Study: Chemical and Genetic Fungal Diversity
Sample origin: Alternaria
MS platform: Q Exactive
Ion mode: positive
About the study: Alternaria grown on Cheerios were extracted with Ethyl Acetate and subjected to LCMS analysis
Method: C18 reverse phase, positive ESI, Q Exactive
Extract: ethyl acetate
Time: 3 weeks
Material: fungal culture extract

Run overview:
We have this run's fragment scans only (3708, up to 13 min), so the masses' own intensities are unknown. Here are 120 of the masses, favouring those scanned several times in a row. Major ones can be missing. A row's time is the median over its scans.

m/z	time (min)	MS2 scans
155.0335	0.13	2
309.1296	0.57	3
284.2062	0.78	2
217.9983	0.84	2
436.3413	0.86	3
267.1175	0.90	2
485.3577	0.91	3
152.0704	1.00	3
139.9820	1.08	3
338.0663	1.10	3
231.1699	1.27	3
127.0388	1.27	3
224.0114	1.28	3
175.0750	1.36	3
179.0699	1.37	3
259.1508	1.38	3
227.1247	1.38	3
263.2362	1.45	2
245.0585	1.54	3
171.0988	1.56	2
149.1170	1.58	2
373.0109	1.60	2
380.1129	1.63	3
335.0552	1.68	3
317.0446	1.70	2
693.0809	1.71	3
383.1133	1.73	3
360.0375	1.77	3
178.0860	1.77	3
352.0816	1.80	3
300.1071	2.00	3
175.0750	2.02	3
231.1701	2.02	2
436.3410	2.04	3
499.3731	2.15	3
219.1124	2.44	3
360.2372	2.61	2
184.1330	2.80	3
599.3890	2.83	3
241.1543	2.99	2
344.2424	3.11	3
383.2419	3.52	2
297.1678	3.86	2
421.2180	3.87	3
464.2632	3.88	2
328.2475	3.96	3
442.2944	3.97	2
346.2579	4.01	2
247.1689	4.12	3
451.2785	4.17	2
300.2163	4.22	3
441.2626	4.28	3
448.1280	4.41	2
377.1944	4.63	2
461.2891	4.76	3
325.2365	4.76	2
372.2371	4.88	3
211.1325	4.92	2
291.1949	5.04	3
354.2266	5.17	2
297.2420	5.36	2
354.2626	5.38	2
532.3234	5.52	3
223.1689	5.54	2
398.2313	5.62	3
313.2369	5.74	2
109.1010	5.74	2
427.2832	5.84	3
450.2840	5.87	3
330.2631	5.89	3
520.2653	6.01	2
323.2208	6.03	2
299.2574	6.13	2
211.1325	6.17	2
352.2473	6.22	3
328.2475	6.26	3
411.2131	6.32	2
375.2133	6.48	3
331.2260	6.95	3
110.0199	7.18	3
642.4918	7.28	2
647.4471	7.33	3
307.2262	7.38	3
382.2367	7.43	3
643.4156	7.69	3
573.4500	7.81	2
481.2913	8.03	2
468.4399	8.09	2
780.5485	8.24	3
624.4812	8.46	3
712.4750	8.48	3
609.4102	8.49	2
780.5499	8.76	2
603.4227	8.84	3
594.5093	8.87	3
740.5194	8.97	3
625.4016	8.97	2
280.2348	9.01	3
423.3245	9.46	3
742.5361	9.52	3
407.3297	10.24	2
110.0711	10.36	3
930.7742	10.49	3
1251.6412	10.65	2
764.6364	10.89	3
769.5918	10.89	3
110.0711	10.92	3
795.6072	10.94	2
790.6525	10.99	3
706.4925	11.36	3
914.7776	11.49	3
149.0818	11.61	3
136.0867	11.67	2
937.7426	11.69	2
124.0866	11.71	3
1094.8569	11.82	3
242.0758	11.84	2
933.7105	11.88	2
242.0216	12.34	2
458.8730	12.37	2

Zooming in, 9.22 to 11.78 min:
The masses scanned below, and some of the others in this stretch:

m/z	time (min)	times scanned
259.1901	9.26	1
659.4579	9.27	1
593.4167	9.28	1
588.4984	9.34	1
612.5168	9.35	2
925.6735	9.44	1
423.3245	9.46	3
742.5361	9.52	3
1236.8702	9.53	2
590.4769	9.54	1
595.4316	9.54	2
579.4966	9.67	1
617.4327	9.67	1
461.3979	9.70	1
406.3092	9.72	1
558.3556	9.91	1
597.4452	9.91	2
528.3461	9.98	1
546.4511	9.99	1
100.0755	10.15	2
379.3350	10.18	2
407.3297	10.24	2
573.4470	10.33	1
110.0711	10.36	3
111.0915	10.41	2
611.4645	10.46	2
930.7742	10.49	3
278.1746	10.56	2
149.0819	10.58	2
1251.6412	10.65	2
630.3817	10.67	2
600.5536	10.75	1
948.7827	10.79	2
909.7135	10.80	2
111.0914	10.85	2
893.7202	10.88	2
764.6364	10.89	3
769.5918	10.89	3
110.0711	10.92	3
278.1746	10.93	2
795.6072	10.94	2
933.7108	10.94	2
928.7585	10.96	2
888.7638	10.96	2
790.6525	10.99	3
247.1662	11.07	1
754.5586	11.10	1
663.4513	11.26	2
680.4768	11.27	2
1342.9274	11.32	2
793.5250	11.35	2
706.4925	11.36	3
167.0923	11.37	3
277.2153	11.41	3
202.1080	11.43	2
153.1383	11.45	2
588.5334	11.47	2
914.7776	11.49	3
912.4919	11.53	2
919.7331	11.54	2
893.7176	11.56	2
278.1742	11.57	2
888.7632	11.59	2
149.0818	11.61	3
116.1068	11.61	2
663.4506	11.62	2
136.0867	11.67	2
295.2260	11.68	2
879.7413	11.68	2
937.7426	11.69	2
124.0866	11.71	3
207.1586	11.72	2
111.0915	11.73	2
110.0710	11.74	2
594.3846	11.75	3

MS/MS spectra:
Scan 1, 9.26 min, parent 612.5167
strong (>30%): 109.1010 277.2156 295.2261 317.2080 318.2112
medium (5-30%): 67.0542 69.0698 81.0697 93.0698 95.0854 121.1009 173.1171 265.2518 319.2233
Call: C36H70NO6+; most likely C36H66O6 as [M+NH4]+. No structure assigned.
Assigned peaks: 67.0542 = C5H7+ | 69.0698 = C5H9+ | 81.0697 = C6H9+ | 93.0698 = C7H9+ | 95.0854 = C7H11+ | 109.1010 = C8H13+ | 173.1171 = C9H17O3+ | 265.2518 = C18H33O+ | 277.2156 = C18H29O2+ | 295.2261 = C18H31O3+

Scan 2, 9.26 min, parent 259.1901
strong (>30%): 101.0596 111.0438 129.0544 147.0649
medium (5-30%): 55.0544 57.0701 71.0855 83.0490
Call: [M+H]+ of C14H26O4; probably Mono(2-ethylhexyl) adipate, CCCCC(CC)COC(=O)CCCCC(=O)O or a near isomer. Likely class: Fatty Acyls.
Chance of each structure for C14H26O4 [M+H]+: Mono(2-ethylhexyl) adipate, CCCCC(CC)COC(=O)CCCCC(=O)O, p=0.40 | Diisobutyl adipate, CC(C)COC(=O)CCCCC(=O)OCC(C)C, p=0.04 | other, p=0.56
Assigned peaks: 55.0544 = C4H7+ | 57.0701 = C4H9+ | 71.0855 = C5H11+ (C9H16O4 lost) | 83.0490 = C5H7O+ (C9H20O3 lost) | 101.0596 = C5H9O2+ (C9H18O2 lost) | 111.0438 = C6H7O2+ | 129.0544 = C6H9O3+ (C8H18O lost) | 147.0649 = C6H11O4+ (C8H16 lost)

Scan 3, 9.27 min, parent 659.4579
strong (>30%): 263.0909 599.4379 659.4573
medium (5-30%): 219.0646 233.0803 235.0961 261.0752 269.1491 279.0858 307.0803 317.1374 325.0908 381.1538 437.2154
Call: Best ion formula, uncertain: C36H64N2NaO7+. This spectrum alone may not be enough to confirm it.
Assigned peaks: 219.0646 = C12H11O4+ | 233.0803 = C13H13O4+ | 235.0961 = C13H15O4+ | 261.0752 = C14H13O5+ | 263.0909 = C14H15O5+ | 269.1491 = C13H21N2O4+ | 279.0858 = C14H15O6+ | 307.0803 = C15H15O7+ | 317.1374 = C18H21O5+ | 599.4379 = C34H60N2NaO5+ (C2H4O2 lost) | 659.4573 = C36H64N2NaO7+ precursor

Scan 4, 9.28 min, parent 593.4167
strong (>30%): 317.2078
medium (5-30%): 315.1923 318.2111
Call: Best ion formula, uncertain: C36H58NaO5+. This ion alone may not settle the call.
Assigned peaks: 315.1923 = C18H28NaO3+ | 317.2078 = C18H30NaO3+

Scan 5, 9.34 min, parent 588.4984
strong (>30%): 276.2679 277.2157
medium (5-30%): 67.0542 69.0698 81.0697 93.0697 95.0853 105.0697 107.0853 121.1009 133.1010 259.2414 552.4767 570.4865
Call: A weak lead: Cer 37:5;O3, C37H65NO4, [M+H]+.
Assigned peaks: 67.0542 = C5H7+ | 69.0698 = C5H9+ | 81.0697 = C6H9+ | 93.0697 = C7H9+ | 95.0853 = C7H11+ | 105.0697 = C8H9+ | 107.0853 = C8H11+ | 259.2414 = C19H31+ | 276.2679 = C19H34N+ | 277.2157 = C18H29O2+ | 552.4767 = C37H62NO2+ (2 H2O lost) | 570.4865 = C37H64NO3+ (H2O lost)

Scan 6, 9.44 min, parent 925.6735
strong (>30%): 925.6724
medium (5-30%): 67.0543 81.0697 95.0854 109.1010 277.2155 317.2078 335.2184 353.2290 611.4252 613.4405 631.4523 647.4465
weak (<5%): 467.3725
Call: Fragments with one fitting formula: 109.1010 C8H13+, 95.0854 C7H11+, 81.0697 C6H9+, 67.0543 C5H7+.

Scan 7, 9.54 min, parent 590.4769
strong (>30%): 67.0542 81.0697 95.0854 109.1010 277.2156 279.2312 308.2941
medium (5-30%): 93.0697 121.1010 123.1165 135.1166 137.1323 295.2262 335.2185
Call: Composition C36H64NO5+; not identified further. Likely class: Fatty Acyls.
Assigned peaks: 67.0542 = C5H7+ | 81.0697 = C6H9+ | 93.0697 = C7H9+ | 95.0854 = C7H11+ | 109.1010 = C8H13+ | 123.1165 = C9H15+ | 135.1166 = C10H15+ | 137.1323 = C10H17+ | 277.2156 = C18H29O2+ | 279.2312 = C18H31O2+ | 295.2262 = C18H31O3+ | 308.2941 = C20H38NO+

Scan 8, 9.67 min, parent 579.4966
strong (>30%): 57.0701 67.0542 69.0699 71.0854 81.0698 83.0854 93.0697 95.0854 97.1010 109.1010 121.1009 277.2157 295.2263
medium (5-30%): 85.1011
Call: Best ion formula, uncertain: C36H67O5+. This ion alone may not settle the call.
Assigned peaks: 57.0701 = C4H9+ | 67.0542 = C5H7+ | 69.0699 = C5H9+ | 71.0854 = C5H11+ | 81.0698 = C6H9+ | 83.0854 = C6H11+ | 85.1011 = C6H13+ | 93.0697 = C7H9+ | 95.0854 = C7H11+ | 97.1010 = C7H13+ | 109.1010 = C8H13+ | 277.2157 = C18H29O2+ | 295.2263 = C18H31O3+

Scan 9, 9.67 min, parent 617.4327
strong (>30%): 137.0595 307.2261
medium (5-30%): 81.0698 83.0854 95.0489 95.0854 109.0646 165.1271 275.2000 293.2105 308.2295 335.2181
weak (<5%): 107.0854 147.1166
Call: Fragments with one fitting formula: 165.1271 C11H17O+, 137.0595 C8H9O2+, 109.0646 C7H9O+, 95.0854 C7H11+, 95.0489 C6H7O+, 83.0854 C6H11+, 81.0698 C6H9+.

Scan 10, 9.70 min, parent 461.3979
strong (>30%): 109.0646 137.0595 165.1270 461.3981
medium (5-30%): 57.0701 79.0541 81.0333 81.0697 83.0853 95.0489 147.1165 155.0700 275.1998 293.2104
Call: Best ion formula, uncertain: C30H53O3+.
Assigned peaks: 57.0701 = C4H9+ | 79.0541 = C6H7+ | 81.0333 = C5H5O+ | 81.0697 = C6H9+ | 83.0853 = C6H11+ | 95.0489 = C6H7O+ | 109.0646 = C7H9O+ | 137.0595 = C8H9O2+ | 147.1165 = C11H15+ | 155.0700 = C8H11O3+ | 165.1270 = C11H17O+ | 275.1998 = C18H27O2+ (C12H26O lost) | 293.2104 = C18H29O3+ (C12H24 lost) | 461.3981 = C30H53O3+ precursor

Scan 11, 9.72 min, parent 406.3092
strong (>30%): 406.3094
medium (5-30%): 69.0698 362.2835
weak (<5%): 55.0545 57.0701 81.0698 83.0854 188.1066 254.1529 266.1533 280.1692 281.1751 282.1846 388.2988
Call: Best ion formula, uncertain: C28H40NO+. This ion alone may not settle the call.
Assigned peaks: 55.0545 = C4H7+ | 57.0701 = C4H9+ | 69.0698 = C5H9+ | 81.0698 = C6H9+ | 83.0854 = C6H11+ | 188.1066 = C12H14NO+ | 254.1529 = C17H20NO+ (C11H20 lost) | 266.1533 = C18H20NO+ (C10H20 lost) | 280.1692 = C19H22NO+ (C9H18 lost) | 282.1846 = C19H24NO+ (C9H16 lost) | 362.2835 = C26H36N+ (C2H4O lost) | 388.2988 = C28H38N+ (H2O lost) | 406.3094 = C28H40NO+ precursor

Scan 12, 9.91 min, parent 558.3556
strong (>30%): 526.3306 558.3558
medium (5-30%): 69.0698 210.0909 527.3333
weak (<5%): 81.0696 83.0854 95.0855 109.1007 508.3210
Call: Best ion formula, uncertain: C36H48NO4+.
Assigned peaks: 69.0698 = C5H9+ | 81.0696 = C6H9+ | 83.0854 = C6H11+ | 95.0855 = C7H11+ | 210.0909 = C14H12NO+ | 508.3210 = C35H42NO2+ | 526.3306 = C35H44NO3+ (CH4O lost) | 558.3558 = C36H48NO4+ precursor

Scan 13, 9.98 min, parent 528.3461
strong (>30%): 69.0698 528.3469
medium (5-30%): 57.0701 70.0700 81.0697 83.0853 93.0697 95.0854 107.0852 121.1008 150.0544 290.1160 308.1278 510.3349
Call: Level 4: C35H46NO3+.
Assigned peaks: 57.0701 = C4H9+ | 69.0698 = C5H9+ | 81.0697 = C6H9+ | 83.0853 = C6H11+ | 93.0697 = C7H9+ | 95.0854 = C7H11+ | 107.0852 = C8H11+ | 150.0544 = C8H8NO2+ | 290.1160 = C19H16NO2+ | 308.1278 = C19H18NO3+ | 510.3349 = C35H44NO2+ (H2O lost) | 528.3469 = C35H46NO3+ precursor

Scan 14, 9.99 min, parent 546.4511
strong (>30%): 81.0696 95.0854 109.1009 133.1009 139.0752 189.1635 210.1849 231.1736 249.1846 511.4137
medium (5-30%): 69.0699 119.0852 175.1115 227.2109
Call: Best ion formula, uncertain: C34H60NO4+. This scan alone may not settle the call.
Assigned peaks: 69.0699 = C5H9+ | 81.0696 = C6H9+ | 95.0854 = C7H11+ | 109.1009 = C8H13+ | 119.0852 = C9H11+ | 139.0752 = C8H11O2+ | 175.1115 = C12H15O+ | 189.1635 = C14H21+ | 210.1849 = C13H24NO+ | 231.1736 = C16H23O+ | 249.1846 = C16H25O2+ | 511.4137 = C34H55O3+ (H2O + NH3 lost)

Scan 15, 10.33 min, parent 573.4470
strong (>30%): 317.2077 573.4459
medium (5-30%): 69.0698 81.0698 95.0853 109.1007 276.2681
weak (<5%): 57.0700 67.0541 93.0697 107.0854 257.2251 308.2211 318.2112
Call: Best ion formula, uncertain: C34H62NaO5+.
Assigned peaks: 57.0700 = C4H9+ | 67.0541 = C5H7+ | 69.0698 = C5H9+ | 81.0698 = C6H9+ | 93.0697 = C7H9+ | 95.0853 = C7H11+ | 107.0854 = C8H11+ | 109.1007 = C8H13+ | 257.2251 = C19H29+ | 317.2077 = C18H30NaO3+ | 573.4459 = C34H62NaO5+ precursor

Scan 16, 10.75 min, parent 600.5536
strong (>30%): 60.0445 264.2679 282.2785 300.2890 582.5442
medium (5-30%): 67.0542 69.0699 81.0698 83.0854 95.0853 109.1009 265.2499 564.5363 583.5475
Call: C36H74NO5+; most likely C36H73NO5 as [M+H]+. No structure assigned.
Assigned peaks: 60.0445 = C2H6NO+ | 67.0542 = C5H7+ | 69.0699 = C5H9+ | 81.0698 = C6H9+ | 83.0854 = C6H11+ | 95.0853 = C7H11+ | 109.1009 = C8H13+ | 264.2679 = C18H34N+ | 282.2785 = C18H36NO+ | 300.2890 = C18H38NO2+ | 582.5442 = C36H72NO4+ (H2O lost)

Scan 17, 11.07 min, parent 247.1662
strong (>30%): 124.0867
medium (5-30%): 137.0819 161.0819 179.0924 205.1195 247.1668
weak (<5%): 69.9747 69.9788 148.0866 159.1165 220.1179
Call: Composition C12H19N6+; not identified further.
Assigned peaks: 124.0867 = C6H10N3+ (C6H9N3 lost) | 137.0819 = C6H9N4+ (C6H10N2 lost) | 161.0819 = C8H9N4+ (C4H10N2 lost) | 205.1195 = C9H13N6+ (C3H6 lost) | 247.1668 = C12H19N6+ precursor

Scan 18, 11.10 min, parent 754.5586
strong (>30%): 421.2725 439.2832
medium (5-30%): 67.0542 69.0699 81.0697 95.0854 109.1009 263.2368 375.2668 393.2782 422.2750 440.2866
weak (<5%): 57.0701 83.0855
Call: Fragments with one fitting formula: 109.1009 C8H13+, 95.0854 C7H11+, 81.0697 C6H9+, 69.0699 C5H9+, 67.0542 C5H7+.

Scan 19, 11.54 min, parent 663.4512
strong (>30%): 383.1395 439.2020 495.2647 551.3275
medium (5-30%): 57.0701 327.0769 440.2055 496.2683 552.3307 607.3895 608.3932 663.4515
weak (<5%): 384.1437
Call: [M+H]+ of Tris(2,4-di-tert-butylphenyl)phosphate (C42H63O4P); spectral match. CC(C)(C)c1ccc(OP(=O)(Oc2ccc(C(C)(C)C)cc2C(C)(C)C)Oc2ccc(C(C)(C)C)cc2C(C)(C)C)c(C(C)(C)C)c1 Stereochemistry is not determined. Class: Organic acids and derivatives > Organic phosphoric acids and derivatives.
Assigned peaks: 327.0769 = C18H16O4P+ | 383.1395 = C22H24O4P+ | 439.2020 = C26H32O4P+ | 495.2647 = C30H40O4P+ (C12H24 lost) | 551.3275 = C34H48O4P+ (C8H16 lost) | 607.3895 = C38H56O4P+ (C4H8 lost) | 663.4515 = C42H64O4P+ precursor

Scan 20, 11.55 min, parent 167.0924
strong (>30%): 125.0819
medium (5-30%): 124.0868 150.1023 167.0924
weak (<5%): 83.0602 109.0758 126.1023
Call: C7H11N4O+; most likely C7H10N4O as [M+H]+. No structure assigned. Likely class: Organonitrogen compounds.
Chance of each structure for C7H10N4O [M+H]+: CC(=O)Nc1nc(C)nc(C)n1 (in silico), p=0.06 | CC(=O)Nc1nnc(C)c(C)n1 (in silico), p=0.05 | N-[6-(methylamino)pyrimidin-4-yl]acetamide, CNc1cc(NC(C)=O)ncn1, p=0.04 | other, p=0.85
Assigned peaks: 124.0868 = C6H10N3+ (HNCO lost) | 125.0819 = C5H9N4+ (C2H2O lost) | 167.0924 = C7H11N4O+ precursor

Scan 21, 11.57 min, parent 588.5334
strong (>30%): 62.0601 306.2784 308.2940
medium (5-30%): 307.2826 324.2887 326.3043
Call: C38H70NO3+; most likely C38H69NO3 as [M+H]+. No structure assigned. Likely class: Fatty Acyls.
Chance of each structure for C38H69NO3 [M+H]+: CCCCCC=CCC=CCCCCCCCC(=O)NCCOC(=O)CCCCCCCC=CCCCCCCCC (in silico), p=0.19 | other, p=0.81
Assigned peaks: 62.0601 = C2H8NO+ | 306.2784 = C20H36NO+ | 308.2940 = C20H38NO+ | 324.2887 = C20H38NO2+ | 326.3043 = C20H40NO2+

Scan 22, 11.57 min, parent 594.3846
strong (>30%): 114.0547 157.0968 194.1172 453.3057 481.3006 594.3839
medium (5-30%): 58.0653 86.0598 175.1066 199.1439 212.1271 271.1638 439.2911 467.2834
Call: C30H52N5O7+; most likely C30H51N5O7 as [M+H]+. No structure assigned. Likely class: Peptidomimetics.
Chance of each structure for C30H51N5O7 [M+H]+: Destruxin B, CCC(C)C1N=C(O)C2CCCN2C(=O)C(CC(C)C)OC(=O)CCN=C(O)C(C)N(C)C(=O)C(C(C)C)N(C)C1=O, p=0.10 | Bursaphelocide-B, CCC(C)C1N=C(O)C2CCCN2C(=O)C(C(C)CC)OC(=O)CCN=C(O)C(C)N(C)C(=O)C(C(C)C)N(C)C1=O, p=0.05 | other, p=0.85
Assigned peaks: 58.0653 = C3H8N+ | 86.0598 = C4H8NO+ | 114.0547 = C5H8NO2+ | 157.0968 = C7H13N2O2+ | 175.1066 = C7H15N2O3+ | 194.1172 = C11H16NO2+ | 199.1439 = C10H19N2O2+ | 212.1271 = C11H18NO3+ | 271.1638 = C13H23N2O4+ | 439.2911 = C22H39N4O5+ (C8H13NO2 lost) | 453.3057 = C23H41N4O5+ (C7H11NO2 lost) | 481.3006 = C24H41N4O6+ (C6H11NO lost) | 594.3839 = C30H52N5O7+ precursor

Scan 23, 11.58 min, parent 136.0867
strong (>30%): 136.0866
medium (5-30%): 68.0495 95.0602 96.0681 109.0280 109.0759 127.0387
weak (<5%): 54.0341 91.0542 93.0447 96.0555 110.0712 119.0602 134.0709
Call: Composition C7H10N3+; not identified further.
Assigned peaks: 54.0341 = C3H4N+ (C4H6N2 lost) | 68.0495 = C4H6N+ (C3H4N2 lost) | 93.0447 = C5H5N2+ (C2H5N lost) | 95.0602 = C5H7N2+ (C2H3N lost) | 96.0555 = C4H6N3+ (C3H4 lost) | 109.0759 = C6H9N2+ (HCN lost) | 110.0712 = C5H8N3+ (C2H2 lost) | 119.0602 = C7H7N2+ (NH3 lost) | 136.0866 = C7H10N3+ precursor

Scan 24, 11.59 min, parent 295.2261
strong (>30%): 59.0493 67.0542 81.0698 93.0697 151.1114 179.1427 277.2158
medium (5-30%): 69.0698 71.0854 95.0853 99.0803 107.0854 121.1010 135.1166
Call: C18H31O3+; most likely C18H30O3 as [M+H]+. No structure assigned. Likely class: Fatty Acyls.
Assigned peaks: 59.0493 = C3H7O+ | 67.0542 = C5H7+ | 69.0698 = C5H9+ | 71.0854 = C5H11+ | 81.0698 = C6H9+ | 93.0697 = C7H9+ | 95.0853 = C7H11+ | 99.0803 = C6H11O+ (C12H20O2 lost) | 107.0854 = C8H11+ (C10H20O3 lost) | 135.1166 = C10H15+ (C8H16O3 lost) | 151.1114 = C10H15O+ (C8H16O2 lost) | 179.1427 = C12H19O+ (C6H12O2 lost) | 277.2158 = C18H29O2+ (H2O lost)

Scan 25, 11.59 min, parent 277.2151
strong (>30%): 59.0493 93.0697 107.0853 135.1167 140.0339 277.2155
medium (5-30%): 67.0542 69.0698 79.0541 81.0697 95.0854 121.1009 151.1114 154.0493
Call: Composition C18H29O2+; not identified further. May be an in-source fragment.
Assigned peaks: 59.0493 = C3H7O+ | 67.0542 = C5H7+ | 69.0698 = C5H9+ | 79.0541 = C6H7+ (C12H22O2 lost) | 81.0697 = C6H9+ (C12H20O2 lost) | 93.0697 = C7H9+ (C11H20O2 lost) | 95.0854 = C7H11+ (C11H18O2 lost) | 107.0853 = C8H11+ (C10H18O2 lost) | 135.1167 = C10H15+ (C8H14O2 lost) | 151.1114 = C10H15O+ (C8H14O lost) | 277.2155 = C18H29O2+ precursor

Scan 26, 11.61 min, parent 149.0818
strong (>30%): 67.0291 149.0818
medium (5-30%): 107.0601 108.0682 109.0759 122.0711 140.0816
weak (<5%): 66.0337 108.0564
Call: Composition C7H9N4+; not identified further.
Assigned peaks: 67.0291 = C3H3N2+ (C4H6N2 lost) | 107.0601 = C6H7N2+ (CH2N2 lost) | 108.0564 = C5H6N3+ (C2H3N lost) | 108.0682 = C6H8N2+• | 109.0759 = C6H9N2+ (CN2 lost) | 122.0711 = C6H8N3+ (HCN lost) | 149.0818 = C7H9N4+ precursor

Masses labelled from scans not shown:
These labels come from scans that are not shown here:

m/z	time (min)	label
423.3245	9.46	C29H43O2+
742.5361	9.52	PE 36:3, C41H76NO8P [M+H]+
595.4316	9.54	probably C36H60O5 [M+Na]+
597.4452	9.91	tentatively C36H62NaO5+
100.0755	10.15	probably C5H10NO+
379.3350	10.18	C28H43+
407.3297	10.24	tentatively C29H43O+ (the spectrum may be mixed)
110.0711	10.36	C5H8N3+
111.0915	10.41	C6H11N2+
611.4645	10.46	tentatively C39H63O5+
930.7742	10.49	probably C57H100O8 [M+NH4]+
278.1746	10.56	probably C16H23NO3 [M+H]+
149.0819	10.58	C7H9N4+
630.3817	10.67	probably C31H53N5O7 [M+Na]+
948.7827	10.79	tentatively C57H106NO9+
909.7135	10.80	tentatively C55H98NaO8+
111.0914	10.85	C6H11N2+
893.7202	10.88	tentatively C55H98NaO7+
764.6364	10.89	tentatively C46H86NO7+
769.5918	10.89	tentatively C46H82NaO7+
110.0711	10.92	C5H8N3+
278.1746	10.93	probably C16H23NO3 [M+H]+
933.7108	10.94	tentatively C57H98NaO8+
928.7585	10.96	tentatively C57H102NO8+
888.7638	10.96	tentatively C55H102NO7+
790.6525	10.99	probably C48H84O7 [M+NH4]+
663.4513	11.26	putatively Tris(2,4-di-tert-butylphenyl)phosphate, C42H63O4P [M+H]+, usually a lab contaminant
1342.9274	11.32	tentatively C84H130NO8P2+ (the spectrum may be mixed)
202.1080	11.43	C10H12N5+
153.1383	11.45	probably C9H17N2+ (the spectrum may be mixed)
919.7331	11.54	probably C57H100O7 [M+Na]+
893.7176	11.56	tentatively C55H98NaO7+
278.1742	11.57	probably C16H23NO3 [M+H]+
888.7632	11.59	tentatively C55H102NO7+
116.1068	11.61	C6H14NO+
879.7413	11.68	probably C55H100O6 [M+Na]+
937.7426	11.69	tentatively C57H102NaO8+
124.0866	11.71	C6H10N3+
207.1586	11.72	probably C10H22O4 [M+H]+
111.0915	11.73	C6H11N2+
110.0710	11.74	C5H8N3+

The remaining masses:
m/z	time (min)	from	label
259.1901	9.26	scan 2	likely Mono(2-ethylhexyl) adipate or an isomer, C14H26O4 [M+H]+, usually a lab contaminant
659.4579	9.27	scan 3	tentatively C36H64N2NaO7+
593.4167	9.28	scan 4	tentatively C36H58NaO5+
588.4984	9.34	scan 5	tentatively Cer 37:5;O3, C37H65NO4 [M+H]+
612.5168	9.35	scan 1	probably C36H66O6 [M+NH4]+
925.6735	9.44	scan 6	unknown
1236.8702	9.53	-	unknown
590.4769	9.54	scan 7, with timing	probably [M+NH4]+ of the molecule that gives 595.4316 (C36H60O5)
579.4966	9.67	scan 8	tentatively C36H67O5+
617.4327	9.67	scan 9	unknown
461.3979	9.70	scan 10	tentatively C30H53O3+
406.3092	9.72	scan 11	tentatively C28H40NO+
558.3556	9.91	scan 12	tentatively C36H48NO4+
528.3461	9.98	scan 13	C35H46NO3+
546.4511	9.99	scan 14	tentatively C34H60NO4+
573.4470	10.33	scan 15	tentatively C34H62NaO5+
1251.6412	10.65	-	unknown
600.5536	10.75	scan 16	probably C36H73NO5 [M+H]+
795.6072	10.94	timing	probably [M+Na]+ of the molecule that gives 790.6525 (C48H84O7)
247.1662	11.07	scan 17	C12H19N6+
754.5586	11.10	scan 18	unknown
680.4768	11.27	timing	probably [M+NH4]+ of the molecule that gives 663.4513 (putatively Tris(2,4-di-tert-butylphenyl)phosphate), usually a lab contaminant
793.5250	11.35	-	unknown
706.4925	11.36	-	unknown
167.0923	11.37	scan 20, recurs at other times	probably C7H10N4O [M+H]+ (perhaps background, or a peak's tail)
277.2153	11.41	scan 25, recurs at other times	C18H29O2+ (perhaps background, or a peak's tail)
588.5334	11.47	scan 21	probably C38H69NO3 [M+H]+
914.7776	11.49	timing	probably [M+NH4]+ of the molecule that gives 919.7331 (C57H100O7)
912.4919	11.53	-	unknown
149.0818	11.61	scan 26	C7H9N4+
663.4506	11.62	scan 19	putatively Tris(2,4-di-tert-butylphenyl)phosphate, C42H63O4P [M+H]+, usually a lab contaminant
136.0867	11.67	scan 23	C7H10N3+
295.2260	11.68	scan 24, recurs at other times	probably C18H30O3 [M+H]+ (perhaps background, or a peak's tail)
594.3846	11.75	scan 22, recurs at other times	probably C30H51N5O7 [M+H]+ (perhaps background, or a peak's tail)

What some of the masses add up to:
- At 9.54 min, 2 masses probably come from one molecule, C36H60O5: 595.4316 [M+Na]+ and 590.4769 [M+NH4]+.
- At 10.99 min, 2 masses probably come from one molecule, C48H84O7: 790.6525 [M+NH4]+ and 795.6072 [M+Na]+.
- At 11.26 min, 2 masses probably come from one molecule, putatively Tris(2,4-di-tert-butylphenyl)phosphate (C42H63O4P), usually a lab contaminant: 663.4513 [M+H]+ and 680.4768 [M+NH4]+.
- At 11.54 min, 2 masses probably come from one molecule, C57H100O7: 919.7331 [M+Na]+ and 914.7776 [M+NH4]+.